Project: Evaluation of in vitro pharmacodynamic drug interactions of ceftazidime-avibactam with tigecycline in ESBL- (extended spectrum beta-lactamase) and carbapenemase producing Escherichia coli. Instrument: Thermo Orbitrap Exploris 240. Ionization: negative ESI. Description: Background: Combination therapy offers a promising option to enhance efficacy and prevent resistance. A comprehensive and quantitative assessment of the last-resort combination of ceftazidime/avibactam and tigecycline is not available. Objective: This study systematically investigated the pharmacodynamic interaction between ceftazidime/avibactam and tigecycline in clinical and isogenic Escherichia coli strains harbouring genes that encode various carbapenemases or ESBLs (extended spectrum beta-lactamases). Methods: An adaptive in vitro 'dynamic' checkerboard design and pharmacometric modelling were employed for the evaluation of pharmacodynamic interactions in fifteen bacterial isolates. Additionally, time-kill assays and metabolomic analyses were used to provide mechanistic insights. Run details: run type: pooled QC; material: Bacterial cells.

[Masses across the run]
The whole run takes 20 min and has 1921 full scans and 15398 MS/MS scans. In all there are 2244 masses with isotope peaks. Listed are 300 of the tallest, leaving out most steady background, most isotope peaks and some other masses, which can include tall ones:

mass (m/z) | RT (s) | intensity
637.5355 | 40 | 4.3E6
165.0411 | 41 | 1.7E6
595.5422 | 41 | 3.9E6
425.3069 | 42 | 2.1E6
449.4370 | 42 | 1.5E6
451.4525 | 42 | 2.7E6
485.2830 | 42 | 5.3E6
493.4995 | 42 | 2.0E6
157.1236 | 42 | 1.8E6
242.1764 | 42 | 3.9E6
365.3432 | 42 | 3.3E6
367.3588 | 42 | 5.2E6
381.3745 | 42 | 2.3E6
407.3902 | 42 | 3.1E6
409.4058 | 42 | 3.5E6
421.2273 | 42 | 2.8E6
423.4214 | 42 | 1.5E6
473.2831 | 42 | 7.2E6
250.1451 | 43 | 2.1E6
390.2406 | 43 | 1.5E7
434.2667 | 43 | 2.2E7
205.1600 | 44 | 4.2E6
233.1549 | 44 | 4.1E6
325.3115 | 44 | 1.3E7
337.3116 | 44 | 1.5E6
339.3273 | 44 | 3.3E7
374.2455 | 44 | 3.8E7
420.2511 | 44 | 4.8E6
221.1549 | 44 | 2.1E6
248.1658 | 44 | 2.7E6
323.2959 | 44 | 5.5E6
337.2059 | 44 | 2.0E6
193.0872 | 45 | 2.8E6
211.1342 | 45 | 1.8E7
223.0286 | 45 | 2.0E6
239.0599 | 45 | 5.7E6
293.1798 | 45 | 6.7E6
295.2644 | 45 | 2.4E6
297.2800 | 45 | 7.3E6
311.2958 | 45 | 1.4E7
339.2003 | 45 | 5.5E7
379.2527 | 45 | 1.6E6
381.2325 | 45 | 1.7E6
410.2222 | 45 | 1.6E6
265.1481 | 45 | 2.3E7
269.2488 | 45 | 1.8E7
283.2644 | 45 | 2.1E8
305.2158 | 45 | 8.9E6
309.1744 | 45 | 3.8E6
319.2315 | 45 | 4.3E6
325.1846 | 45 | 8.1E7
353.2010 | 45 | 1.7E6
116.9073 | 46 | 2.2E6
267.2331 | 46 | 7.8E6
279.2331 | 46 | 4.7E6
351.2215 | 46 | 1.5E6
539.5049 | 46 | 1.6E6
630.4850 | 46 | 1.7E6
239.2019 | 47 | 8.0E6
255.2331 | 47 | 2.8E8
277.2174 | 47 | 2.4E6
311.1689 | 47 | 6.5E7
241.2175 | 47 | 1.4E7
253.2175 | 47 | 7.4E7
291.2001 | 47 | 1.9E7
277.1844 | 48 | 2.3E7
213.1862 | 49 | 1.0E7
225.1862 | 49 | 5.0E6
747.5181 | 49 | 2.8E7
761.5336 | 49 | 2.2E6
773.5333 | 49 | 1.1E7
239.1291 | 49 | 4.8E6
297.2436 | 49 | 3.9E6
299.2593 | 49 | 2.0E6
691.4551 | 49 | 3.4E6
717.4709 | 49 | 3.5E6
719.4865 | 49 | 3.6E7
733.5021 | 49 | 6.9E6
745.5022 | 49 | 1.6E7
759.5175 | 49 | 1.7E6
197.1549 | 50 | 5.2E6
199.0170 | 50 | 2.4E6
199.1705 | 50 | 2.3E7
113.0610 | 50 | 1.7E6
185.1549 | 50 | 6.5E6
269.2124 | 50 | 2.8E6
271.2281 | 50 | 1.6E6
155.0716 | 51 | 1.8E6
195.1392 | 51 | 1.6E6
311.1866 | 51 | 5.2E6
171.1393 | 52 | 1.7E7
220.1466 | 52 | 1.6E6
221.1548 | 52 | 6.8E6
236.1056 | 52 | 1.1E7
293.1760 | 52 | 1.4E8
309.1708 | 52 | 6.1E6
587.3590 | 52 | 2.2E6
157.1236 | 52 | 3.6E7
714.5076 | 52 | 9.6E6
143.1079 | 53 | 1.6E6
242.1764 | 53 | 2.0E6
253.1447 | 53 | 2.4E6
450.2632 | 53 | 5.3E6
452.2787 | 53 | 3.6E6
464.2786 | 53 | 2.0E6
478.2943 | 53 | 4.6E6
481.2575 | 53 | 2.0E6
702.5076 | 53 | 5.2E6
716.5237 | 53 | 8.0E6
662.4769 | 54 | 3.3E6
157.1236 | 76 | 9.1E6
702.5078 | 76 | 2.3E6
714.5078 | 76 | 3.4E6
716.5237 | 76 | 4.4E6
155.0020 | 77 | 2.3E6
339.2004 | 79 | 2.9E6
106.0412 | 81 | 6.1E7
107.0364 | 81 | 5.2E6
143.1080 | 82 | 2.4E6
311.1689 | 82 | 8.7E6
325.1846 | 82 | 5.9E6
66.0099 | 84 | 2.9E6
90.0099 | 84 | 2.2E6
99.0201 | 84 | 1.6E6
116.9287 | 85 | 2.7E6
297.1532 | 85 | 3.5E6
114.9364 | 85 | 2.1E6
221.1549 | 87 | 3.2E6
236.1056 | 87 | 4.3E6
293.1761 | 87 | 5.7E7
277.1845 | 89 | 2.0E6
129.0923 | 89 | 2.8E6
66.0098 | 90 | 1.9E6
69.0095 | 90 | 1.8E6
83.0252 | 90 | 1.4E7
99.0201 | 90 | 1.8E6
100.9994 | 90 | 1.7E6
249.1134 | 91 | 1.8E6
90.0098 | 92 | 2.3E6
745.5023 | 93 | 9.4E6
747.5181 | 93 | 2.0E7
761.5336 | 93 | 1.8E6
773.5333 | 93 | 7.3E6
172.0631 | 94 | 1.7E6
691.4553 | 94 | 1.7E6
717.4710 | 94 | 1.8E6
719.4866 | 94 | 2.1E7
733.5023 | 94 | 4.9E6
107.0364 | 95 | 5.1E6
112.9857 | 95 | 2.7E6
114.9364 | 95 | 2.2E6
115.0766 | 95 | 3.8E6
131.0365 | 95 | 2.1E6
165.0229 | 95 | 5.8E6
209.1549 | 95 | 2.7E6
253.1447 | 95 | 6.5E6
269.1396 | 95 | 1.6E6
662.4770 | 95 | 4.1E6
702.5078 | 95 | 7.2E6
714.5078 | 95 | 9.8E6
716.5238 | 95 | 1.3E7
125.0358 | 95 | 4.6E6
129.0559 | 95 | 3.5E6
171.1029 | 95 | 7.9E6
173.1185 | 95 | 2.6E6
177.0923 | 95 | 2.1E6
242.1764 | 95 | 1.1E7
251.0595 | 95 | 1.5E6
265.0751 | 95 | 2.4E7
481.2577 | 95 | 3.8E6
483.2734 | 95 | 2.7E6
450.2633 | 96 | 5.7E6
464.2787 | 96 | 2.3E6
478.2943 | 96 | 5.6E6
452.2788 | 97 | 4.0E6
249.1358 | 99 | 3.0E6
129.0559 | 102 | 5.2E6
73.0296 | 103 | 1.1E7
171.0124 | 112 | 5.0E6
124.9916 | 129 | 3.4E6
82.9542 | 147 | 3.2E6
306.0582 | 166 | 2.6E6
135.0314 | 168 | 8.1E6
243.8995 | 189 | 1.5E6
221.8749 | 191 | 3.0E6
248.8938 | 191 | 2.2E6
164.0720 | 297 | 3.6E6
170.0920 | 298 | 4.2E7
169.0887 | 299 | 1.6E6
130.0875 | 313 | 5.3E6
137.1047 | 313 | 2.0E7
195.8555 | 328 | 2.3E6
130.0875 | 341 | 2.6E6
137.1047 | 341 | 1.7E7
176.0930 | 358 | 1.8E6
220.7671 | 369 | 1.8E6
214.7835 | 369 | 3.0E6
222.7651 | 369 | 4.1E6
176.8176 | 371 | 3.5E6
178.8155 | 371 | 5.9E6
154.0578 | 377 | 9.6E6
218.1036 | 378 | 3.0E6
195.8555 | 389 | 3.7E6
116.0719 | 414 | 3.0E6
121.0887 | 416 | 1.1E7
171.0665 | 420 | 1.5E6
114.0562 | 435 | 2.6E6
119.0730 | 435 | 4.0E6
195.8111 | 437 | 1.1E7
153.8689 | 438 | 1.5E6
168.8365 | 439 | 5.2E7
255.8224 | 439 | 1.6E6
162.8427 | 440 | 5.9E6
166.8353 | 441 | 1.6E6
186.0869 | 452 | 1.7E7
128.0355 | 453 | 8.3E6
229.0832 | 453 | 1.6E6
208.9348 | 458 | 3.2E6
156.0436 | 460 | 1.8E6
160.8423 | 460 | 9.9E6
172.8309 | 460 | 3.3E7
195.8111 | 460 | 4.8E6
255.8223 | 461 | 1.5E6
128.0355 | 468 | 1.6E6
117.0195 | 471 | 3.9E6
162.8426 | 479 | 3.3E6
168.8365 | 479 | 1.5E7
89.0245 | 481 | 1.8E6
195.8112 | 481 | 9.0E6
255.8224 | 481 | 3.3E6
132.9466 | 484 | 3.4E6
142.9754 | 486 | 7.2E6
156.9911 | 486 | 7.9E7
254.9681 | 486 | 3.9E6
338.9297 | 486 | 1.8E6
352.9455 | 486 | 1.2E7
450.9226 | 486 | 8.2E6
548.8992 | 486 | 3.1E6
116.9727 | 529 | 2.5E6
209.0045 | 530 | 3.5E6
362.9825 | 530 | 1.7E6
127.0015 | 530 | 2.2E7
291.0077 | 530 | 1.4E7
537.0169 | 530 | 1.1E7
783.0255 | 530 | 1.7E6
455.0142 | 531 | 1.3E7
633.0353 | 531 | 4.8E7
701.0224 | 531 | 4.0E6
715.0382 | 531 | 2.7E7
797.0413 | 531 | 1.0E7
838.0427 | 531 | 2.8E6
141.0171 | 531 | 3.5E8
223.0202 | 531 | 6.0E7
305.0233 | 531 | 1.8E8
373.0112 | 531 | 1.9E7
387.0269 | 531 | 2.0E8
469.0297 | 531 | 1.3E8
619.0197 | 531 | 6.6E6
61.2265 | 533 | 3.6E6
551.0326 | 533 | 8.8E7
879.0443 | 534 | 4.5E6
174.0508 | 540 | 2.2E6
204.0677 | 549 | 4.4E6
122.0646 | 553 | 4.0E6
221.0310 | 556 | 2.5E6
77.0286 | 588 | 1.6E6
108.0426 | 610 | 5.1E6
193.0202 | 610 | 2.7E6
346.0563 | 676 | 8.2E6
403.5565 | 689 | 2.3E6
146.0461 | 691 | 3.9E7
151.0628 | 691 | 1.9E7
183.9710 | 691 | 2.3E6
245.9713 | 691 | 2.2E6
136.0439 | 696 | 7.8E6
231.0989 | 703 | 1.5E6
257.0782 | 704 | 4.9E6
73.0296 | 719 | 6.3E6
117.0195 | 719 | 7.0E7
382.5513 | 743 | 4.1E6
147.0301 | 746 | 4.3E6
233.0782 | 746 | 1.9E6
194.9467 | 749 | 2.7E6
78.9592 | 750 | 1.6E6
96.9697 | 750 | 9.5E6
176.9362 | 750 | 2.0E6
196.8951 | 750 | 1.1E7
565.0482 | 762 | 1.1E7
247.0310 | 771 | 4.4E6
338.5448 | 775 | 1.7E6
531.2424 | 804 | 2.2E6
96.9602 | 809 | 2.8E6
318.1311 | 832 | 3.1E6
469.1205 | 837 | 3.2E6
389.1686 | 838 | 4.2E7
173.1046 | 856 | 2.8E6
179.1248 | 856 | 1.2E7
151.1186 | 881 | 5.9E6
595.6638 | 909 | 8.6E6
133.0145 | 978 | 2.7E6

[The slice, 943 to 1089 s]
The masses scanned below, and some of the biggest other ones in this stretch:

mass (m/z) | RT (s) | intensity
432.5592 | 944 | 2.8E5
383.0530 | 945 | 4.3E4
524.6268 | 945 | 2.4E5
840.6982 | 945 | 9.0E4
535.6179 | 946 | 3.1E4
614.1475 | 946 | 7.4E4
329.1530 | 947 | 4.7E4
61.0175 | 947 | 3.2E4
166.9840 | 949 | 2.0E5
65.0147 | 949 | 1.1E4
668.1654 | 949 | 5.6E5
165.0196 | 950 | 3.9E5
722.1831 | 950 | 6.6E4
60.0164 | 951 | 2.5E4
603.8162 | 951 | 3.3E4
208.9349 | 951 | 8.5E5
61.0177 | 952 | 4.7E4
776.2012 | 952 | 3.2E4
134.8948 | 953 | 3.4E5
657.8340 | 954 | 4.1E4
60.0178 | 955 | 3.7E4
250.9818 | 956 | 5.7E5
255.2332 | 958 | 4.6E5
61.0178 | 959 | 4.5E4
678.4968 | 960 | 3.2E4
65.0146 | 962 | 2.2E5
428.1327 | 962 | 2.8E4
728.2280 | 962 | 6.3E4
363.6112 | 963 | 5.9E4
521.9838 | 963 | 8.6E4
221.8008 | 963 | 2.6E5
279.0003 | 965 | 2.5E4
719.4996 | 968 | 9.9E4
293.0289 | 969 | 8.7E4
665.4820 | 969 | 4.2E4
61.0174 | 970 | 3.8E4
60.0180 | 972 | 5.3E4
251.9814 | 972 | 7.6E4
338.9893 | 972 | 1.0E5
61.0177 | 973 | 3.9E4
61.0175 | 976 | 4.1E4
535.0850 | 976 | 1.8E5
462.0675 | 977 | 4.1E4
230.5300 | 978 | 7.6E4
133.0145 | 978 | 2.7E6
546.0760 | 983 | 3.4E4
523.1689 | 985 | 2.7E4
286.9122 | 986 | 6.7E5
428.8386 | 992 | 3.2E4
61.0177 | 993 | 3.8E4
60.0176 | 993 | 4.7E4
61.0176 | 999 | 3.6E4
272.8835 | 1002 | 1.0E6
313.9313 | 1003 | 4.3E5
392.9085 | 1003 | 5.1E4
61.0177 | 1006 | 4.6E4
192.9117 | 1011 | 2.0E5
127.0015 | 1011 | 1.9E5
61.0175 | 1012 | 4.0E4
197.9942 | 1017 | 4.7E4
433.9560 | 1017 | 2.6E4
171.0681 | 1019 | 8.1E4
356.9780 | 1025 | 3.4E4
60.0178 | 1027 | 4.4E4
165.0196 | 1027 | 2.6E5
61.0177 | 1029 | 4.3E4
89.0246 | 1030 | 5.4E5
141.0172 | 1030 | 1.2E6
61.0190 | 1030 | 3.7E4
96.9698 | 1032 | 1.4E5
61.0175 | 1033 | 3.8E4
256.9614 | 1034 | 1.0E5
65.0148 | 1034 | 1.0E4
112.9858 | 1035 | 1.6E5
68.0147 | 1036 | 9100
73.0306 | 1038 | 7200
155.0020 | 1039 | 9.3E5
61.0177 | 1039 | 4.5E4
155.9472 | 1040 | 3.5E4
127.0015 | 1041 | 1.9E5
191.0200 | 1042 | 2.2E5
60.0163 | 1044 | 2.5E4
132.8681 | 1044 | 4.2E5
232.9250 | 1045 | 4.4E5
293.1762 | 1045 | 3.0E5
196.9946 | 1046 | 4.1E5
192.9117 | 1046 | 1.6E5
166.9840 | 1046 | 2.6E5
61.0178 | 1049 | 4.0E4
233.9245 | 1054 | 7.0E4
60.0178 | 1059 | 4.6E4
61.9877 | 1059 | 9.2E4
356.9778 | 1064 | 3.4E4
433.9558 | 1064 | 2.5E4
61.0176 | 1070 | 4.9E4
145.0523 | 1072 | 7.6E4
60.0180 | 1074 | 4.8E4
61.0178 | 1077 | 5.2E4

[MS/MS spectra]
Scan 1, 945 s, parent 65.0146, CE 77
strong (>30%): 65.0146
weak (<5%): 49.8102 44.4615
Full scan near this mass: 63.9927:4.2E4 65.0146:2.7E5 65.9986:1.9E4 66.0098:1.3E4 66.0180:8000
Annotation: The ion is C3HN2-. A better scan would help confirm this.

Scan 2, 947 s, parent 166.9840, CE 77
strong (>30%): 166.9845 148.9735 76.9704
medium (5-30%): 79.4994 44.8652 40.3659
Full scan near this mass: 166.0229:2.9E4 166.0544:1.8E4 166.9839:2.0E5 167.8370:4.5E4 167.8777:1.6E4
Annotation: Likely inorganic or metal-containing ion.

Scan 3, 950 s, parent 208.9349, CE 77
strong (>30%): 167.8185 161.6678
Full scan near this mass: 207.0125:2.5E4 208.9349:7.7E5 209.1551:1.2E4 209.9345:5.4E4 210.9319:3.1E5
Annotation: Best ion formula, uncertain: C5H3Cl2N2OS-. A better scan would help confirm this. Some main peaks are unassigned, so the spectrum may be mixed.

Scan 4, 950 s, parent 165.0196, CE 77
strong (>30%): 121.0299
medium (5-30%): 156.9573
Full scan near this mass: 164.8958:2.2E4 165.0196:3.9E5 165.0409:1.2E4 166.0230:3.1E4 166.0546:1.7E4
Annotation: Ion C8H5O4-, likely [M-H]- of C8H6O4; structure open. A better scan would help confirm this.
Peak assignments:
  121.0299 = C7H5O2-

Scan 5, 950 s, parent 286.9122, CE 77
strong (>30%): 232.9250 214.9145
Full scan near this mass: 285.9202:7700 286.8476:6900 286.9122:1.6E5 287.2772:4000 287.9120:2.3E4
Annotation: Likely inorganic or metal-containing ion. A better scan would help confirm this.

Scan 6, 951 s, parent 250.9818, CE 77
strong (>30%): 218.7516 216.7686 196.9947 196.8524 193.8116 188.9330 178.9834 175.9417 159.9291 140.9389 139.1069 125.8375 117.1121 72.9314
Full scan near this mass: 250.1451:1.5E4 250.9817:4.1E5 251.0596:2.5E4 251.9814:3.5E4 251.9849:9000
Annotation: Likely inorganic or metal-containing ion.

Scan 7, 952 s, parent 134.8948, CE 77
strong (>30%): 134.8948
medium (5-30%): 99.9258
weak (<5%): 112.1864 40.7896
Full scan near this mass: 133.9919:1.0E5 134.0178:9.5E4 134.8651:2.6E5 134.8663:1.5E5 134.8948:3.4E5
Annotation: Likely inorganic or metal-containing ion. A better scan would help confirm this. The spectrum may be mixed.

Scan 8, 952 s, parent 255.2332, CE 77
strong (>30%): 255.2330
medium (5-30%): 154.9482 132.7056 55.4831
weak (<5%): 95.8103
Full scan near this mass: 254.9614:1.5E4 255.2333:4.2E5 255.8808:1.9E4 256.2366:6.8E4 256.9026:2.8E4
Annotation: Best ion formula, uncertain: C16H31O2-. A better scan would help confirm this.

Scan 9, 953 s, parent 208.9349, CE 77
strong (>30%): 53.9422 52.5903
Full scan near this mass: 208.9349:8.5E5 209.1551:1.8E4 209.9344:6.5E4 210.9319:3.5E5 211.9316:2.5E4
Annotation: Best ion formula, uncertain: C5H3Cl2N2OS-. A better scan would help confirm this. Some main peaks are unassigned, so the spectrum may be mixed.

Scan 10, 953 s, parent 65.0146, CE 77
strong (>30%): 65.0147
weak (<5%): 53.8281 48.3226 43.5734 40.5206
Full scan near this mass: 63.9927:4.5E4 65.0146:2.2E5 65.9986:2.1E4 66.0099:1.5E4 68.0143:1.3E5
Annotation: The ion is C3HN2-. A better scan would help confirm this.

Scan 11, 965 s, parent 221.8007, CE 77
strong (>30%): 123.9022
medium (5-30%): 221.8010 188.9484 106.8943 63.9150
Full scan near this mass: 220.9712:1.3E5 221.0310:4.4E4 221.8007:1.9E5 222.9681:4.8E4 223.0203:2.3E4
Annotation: Likely inorganic or metal-containing ion.

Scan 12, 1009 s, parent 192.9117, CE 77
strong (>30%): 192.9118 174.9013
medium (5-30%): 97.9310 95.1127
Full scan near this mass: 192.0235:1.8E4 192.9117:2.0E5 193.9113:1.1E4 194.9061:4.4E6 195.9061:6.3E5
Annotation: Likely inorganic or metal-containing ion. A better scan would help confirm this.

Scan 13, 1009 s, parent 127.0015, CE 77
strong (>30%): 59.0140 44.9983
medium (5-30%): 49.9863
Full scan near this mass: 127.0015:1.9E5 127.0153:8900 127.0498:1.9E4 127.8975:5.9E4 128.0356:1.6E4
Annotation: Probably not a sample metabolite as such: salt cluster ion, C3H4O4Na-.

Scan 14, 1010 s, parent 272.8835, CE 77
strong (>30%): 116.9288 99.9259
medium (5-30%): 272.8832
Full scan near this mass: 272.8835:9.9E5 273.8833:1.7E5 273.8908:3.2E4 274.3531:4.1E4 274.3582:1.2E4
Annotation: Likely inorganic or metal-containing ion. A better scan would help confirm this.

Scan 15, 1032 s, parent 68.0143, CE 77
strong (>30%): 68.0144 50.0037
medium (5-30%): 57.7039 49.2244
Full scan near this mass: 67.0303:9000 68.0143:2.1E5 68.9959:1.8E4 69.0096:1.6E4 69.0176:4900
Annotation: Ion C3H2NO-, likely [M-H]- of C3H3NO; structure open. A better scan would help confirm this.
Candidates for C3H3NO [M-H]-, with the chance of each:
  2-aminocycloprop-2-en-1-one, Nc1cc1=O, p=24%
  Propiolamide, C#CC(N)=O, p=6%
  2-hydroxyprop-2-enenitrile, C=C(O)C#N, p=3%
  not listed, p=67%
Peak assignments:
  50.0037 = C3N-
  68.0144 = precursor

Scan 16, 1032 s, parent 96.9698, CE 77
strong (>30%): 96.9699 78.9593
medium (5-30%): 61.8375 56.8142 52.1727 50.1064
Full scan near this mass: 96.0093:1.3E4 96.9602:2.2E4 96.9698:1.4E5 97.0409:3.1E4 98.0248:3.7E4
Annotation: Best ion formula, uncertain: CH2ClO3-. A better scan would help confirm this.
Candidates for CH3ClO3 [M-H]-, with the chance of each:
  chloromethanetriol, OC(O)(O)Cl, p=23%
  not listed, p=77%
Peak assignments:
  78.9593 = CClO2-
  96.9699 = precursor

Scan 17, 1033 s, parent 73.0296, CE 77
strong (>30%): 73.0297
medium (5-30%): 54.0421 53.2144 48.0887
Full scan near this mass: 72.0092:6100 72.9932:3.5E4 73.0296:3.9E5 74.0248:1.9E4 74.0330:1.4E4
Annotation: The ion is C3H5O2-. A better scan would help confirm this.

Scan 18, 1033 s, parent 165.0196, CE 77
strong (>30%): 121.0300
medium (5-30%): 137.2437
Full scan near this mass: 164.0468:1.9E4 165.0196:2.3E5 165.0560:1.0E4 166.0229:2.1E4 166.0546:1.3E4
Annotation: Ion C8H5O4-, likely [M-H]- of C8H6O4; structure open. A better scan would help confirm this.
Peak assignments:
  121.0300 = C7H5O2-

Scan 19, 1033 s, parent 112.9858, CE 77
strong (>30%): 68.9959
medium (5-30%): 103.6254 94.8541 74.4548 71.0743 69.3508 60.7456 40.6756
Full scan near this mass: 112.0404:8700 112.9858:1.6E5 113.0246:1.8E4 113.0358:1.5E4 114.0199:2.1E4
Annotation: Best ion formula, uncertain: C2F3O2-.
Peak assignments:
  68.9959 = CF3-

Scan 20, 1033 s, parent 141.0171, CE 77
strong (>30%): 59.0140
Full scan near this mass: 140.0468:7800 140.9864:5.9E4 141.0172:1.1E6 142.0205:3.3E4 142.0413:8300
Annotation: Best ion formula, uncertain: C4H6NaO4-. Another ion of the same compound would help confirm this.
Peak assignments:
  59.0140 = C2H3O2-

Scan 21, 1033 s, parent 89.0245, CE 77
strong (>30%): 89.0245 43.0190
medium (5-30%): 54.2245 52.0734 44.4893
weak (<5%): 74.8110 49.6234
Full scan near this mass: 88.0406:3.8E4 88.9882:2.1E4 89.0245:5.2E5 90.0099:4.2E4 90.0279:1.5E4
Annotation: The ion is C3H5O3-. A better scan would help confirm this.
Peak assignments:
  43.0190 = C2H3O-
  89.0245 = precursor

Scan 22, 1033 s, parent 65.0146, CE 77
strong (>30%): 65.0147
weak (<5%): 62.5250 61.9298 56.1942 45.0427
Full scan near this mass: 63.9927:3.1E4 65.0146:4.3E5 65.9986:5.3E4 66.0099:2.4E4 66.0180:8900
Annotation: The ion is C3HN2-. A better scan would help confirm this.

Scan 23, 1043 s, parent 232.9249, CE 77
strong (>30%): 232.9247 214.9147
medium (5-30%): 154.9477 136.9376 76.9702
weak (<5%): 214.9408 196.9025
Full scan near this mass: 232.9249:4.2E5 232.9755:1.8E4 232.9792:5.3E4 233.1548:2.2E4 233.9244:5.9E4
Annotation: Likely inorganic or metal-containing ion.

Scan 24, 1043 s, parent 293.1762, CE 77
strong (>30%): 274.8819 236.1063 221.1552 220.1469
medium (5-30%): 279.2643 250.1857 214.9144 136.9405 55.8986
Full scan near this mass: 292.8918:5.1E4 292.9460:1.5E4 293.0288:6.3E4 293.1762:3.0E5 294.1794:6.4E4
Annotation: Candidate ion formulas, none certain: C17H25O4-, score 0.83. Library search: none.

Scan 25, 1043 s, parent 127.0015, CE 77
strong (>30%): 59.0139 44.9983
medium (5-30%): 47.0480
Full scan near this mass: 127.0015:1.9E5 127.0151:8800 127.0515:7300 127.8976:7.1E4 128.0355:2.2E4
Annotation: Probably not a sample metabolite as such: salt cluster ion, C3H4O4Na-.

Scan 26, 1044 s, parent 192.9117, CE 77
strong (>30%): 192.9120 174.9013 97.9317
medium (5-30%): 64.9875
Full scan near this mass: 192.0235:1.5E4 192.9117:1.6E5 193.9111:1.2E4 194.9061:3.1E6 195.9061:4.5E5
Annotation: Likely inorganic or metal-containing ion. A better scan would help confirm this.

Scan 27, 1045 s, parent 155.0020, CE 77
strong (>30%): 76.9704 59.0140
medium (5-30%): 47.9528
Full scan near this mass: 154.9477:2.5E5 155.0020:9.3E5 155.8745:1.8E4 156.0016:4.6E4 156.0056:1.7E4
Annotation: Best ion formula, uncertain: C3H7O5S-.
Candidates for C3H8O5S [M-H]-, with the chance of each:
  methyl 2,2-dihydroxyethanesulfonate, COS(=O)(=O)CC(O)O, p=14%
  not listed, p=86%
Peak assignments:
  59.0140 = C2H3O2-
  76.9704 = CHO2S-

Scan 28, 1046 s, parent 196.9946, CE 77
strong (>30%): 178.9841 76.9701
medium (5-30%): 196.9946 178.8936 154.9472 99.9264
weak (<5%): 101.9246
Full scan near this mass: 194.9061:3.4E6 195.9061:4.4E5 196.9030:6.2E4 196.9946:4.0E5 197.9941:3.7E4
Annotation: Likely inorganic or metal-containing ion.

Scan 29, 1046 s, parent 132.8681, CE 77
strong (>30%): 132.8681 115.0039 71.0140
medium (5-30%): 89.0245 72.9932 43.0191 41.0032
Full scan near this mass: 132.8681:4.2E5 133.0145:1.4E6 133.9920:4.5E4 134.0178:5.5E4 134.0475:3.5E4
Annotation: No formula scored well. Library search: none. The spectrum may be mixed.

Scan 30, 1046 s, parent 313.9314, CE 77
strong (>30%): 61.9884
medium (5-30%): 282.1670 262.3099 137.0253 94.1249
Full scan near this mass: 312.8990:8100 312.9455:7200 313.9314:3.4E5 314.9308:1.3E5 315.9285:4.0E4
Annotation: Likely inorganic or metal-containing ion. A better scan would help confirm this.

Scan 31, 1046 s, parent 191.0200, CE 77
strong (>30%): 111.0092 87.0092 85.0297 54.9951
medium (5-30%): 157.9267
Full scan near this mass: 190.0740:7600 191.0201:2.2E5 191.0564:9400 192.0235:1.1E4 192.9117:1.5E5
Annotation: Tentatively Citric acid, O=C(O)CC(O)(CC(=O)O)C(=O)O or a related isomer (C6H8O7, [M-H]-).
Candidates for C6H8O7 [M-H]-, with the chance of each:
  Citric acid, O=C(O)CC(O)(CC(=O)O)C(=O)O, p=48%
  2-(dioxiran-3-ylmethyl)-2-hydroxybutanedioic acid, O=C(O)CC(O)(CC1OO1)C(=O)O, p=9%
  Glucaro-1,4-lactone, O=C1OC(C(O)C(=O)O)C(O)C1O, p=3%
  not listed, p=40%
Peak assignments:
  85.0297 = C4H5O2-
  87.0092 = C3H3O3-
  111.0092 = C5H3O3-

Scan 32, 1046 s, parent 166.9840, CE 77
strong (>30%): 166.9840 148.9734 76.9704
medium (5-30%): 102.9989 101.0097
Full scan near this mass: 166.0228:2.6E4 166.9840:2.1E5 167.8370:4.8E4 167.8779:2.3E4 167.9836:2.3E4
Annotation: The ion is C4H7O3S2-. A better scan would help confirm this.
Peak assignments:
  76.9704 = CHO2S-
  148.9734 = C4H5O2S2-
  166.9840 = precursor

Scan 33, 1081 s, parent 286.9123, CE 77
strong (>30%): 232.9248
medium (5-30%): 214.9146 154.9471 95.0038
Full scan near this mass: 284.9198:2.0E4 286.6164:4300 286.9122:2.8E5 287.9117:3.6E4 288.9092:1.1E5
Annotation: Likely inorganic or metal-containing ion. A better scan would help confirm this.

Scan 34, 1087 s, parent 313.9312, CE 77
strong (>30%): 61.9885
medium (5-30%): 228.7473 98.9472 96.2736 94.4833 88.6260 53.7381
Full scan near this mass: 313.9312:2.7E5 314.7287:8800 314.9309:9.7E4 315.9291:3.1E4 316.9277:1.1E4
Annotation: Likely inorganic or metal-containing ion. A better scan would help confirm this.

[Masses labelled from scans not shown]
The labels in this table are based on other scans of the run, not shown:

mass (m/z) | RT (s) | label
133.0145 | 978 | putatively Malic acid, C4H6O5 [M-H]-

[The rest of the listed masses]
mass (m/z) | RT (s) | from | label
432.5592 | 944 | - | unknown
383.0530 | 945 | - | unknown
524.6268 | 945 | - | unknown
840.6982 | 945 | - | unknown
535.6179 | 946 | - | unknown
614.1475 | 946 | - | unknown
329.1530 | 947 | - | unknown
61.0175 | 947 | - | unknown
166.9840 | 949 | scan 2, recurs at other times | probably an inorganic or metal-containing ion (perhaps background, or a peak's tail)
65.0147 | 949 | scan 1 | probably C3HN2-
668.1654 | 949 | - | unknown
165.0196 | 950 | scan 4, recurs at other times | probably C8H6O4 [M-H]- (perhaps background, or a peak's tail)
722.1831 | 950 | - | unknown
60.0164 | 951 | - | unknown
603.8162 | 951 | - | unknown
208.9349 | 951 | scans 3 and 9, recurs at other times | tentatively C5H3Cl2N2OS- (the spectrum may be mixed) (perhaps background, or a peak's tail)
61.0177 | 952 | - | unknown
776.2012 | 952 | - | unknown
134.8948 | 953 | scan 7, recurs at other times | probably an inorganic or metal-containing ion (perhaps background, or a peak's tail)
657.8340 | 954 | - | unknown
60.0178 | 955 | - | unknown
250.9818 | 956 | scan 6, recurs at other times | probably an inorganic or metal-containing ion (perhaps background, or a peak's tail)
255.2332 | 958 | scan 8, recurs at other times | tentatively C16H31O2- (perhaps background, or a peak's tail)
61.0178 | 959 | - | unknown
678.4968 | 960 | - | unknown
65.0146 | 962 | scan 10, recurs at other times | probably C3HN2- (perhaps background, or a peak's tail)
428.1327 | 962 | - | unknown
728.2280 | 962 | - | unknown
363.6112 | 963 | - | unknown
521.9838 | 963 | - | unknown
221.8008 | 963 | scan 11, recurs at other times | probably an inorganic or metal-containing ion (perhaps background, or a peak's tail)
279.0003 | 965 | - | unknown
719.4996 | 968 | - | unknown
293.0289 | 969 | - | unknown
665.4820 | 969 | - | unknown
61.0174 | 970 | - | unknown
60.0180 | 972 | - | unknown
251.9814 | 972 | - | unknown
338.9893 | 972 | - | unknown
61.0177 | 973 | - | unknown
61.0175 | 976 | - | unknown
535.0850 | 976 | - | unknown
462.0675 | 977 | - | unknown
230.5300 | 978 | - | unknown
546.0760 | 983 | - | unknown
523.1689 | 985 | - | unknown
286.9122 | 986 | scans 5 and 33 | probably an inorganic or metal-containing ion
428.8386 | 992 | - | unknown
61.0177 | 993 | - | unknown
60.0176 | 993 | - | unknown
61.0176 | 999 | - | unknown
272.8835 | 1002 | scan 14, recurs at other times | probably an inorganic or metal-containing ion (perhaps background, or a peak's tail)
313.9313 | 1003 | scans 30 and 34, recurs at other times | probably an inorganic or metal-containing ion (perhaps background, or a peak's tail)
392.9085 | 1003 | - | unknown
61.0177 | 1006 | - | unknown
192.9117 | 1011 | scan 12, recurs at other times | probably an inorganic or metal-containing ion (perhaps background, or a peak's tail)
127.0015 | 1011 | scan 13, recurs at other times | probably a salt cluster ion (perhaps background, or a peak's tail)
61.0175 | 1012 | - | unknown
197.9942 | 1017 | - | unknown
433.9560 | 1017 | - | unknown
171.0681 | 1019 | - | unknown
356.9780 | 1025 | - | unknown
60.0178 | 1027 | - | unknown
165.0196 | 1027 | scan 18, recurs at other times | probably C8H6O4 [M-H]- (perhaps background, or a peak's tail)
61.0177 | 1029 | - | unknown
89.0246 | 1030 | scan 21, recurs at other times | probably C3H5O3- (perhaps background, or a peak's tail)
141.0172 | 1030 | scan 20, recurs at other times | tentatively C4H6NaO4- (perhaps background, or a peak's tail)
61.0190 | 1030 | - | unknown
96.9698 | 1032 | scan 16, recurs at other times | tentatively CH2ClO3- (perhaps background, or a peak's tail)
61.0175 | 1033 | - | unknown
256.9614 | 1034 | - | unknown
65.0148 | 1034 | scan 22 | probably C3HN2-
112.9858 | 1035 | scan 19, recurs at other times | tentatively C2F3O2- (perhaps background, or a peak's tail)
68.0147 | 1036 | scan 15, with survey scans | probably an isotope peak of 66.0180, and not the ion that its scan alone suggests
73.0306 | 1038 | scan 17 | probably C3H5O2-
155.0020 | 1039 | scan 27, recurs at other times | tentatively C3H7O5S- (perhaps background, or a peak's tail)
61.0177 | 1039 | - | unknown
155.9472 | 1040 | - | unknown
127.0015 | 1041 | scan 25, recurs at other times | probably a salt cluster ion (perhaps background, or a peak's tail)
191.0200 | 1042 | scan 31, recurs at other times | tentatively Citric acid or an isomer, C6H8O7 [M-H]- (perhaps background, or a peak's tail)
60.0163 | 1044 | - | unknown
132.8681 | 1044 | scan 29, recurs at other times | unknown (perhaps background, or a peak's tail)
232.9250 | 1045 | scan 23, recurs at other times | probably an inorganic or metal-containing ion (perhaps background, or a peak's tail)
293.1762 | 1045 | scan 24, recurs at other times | unknown (perhaps background, or a peak's tail)
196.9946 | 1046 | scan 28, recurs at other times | probably an inorganic or metal-containing ion (perhaps background, or a peak's tail)
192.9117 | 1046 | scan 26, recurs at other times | probably an inorganic or metal-containing ion (perhaps background, or a peak's tail)
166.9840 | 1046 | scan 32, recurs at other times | probably C4H7O3S2- (perhaps background, or a peak's tail)
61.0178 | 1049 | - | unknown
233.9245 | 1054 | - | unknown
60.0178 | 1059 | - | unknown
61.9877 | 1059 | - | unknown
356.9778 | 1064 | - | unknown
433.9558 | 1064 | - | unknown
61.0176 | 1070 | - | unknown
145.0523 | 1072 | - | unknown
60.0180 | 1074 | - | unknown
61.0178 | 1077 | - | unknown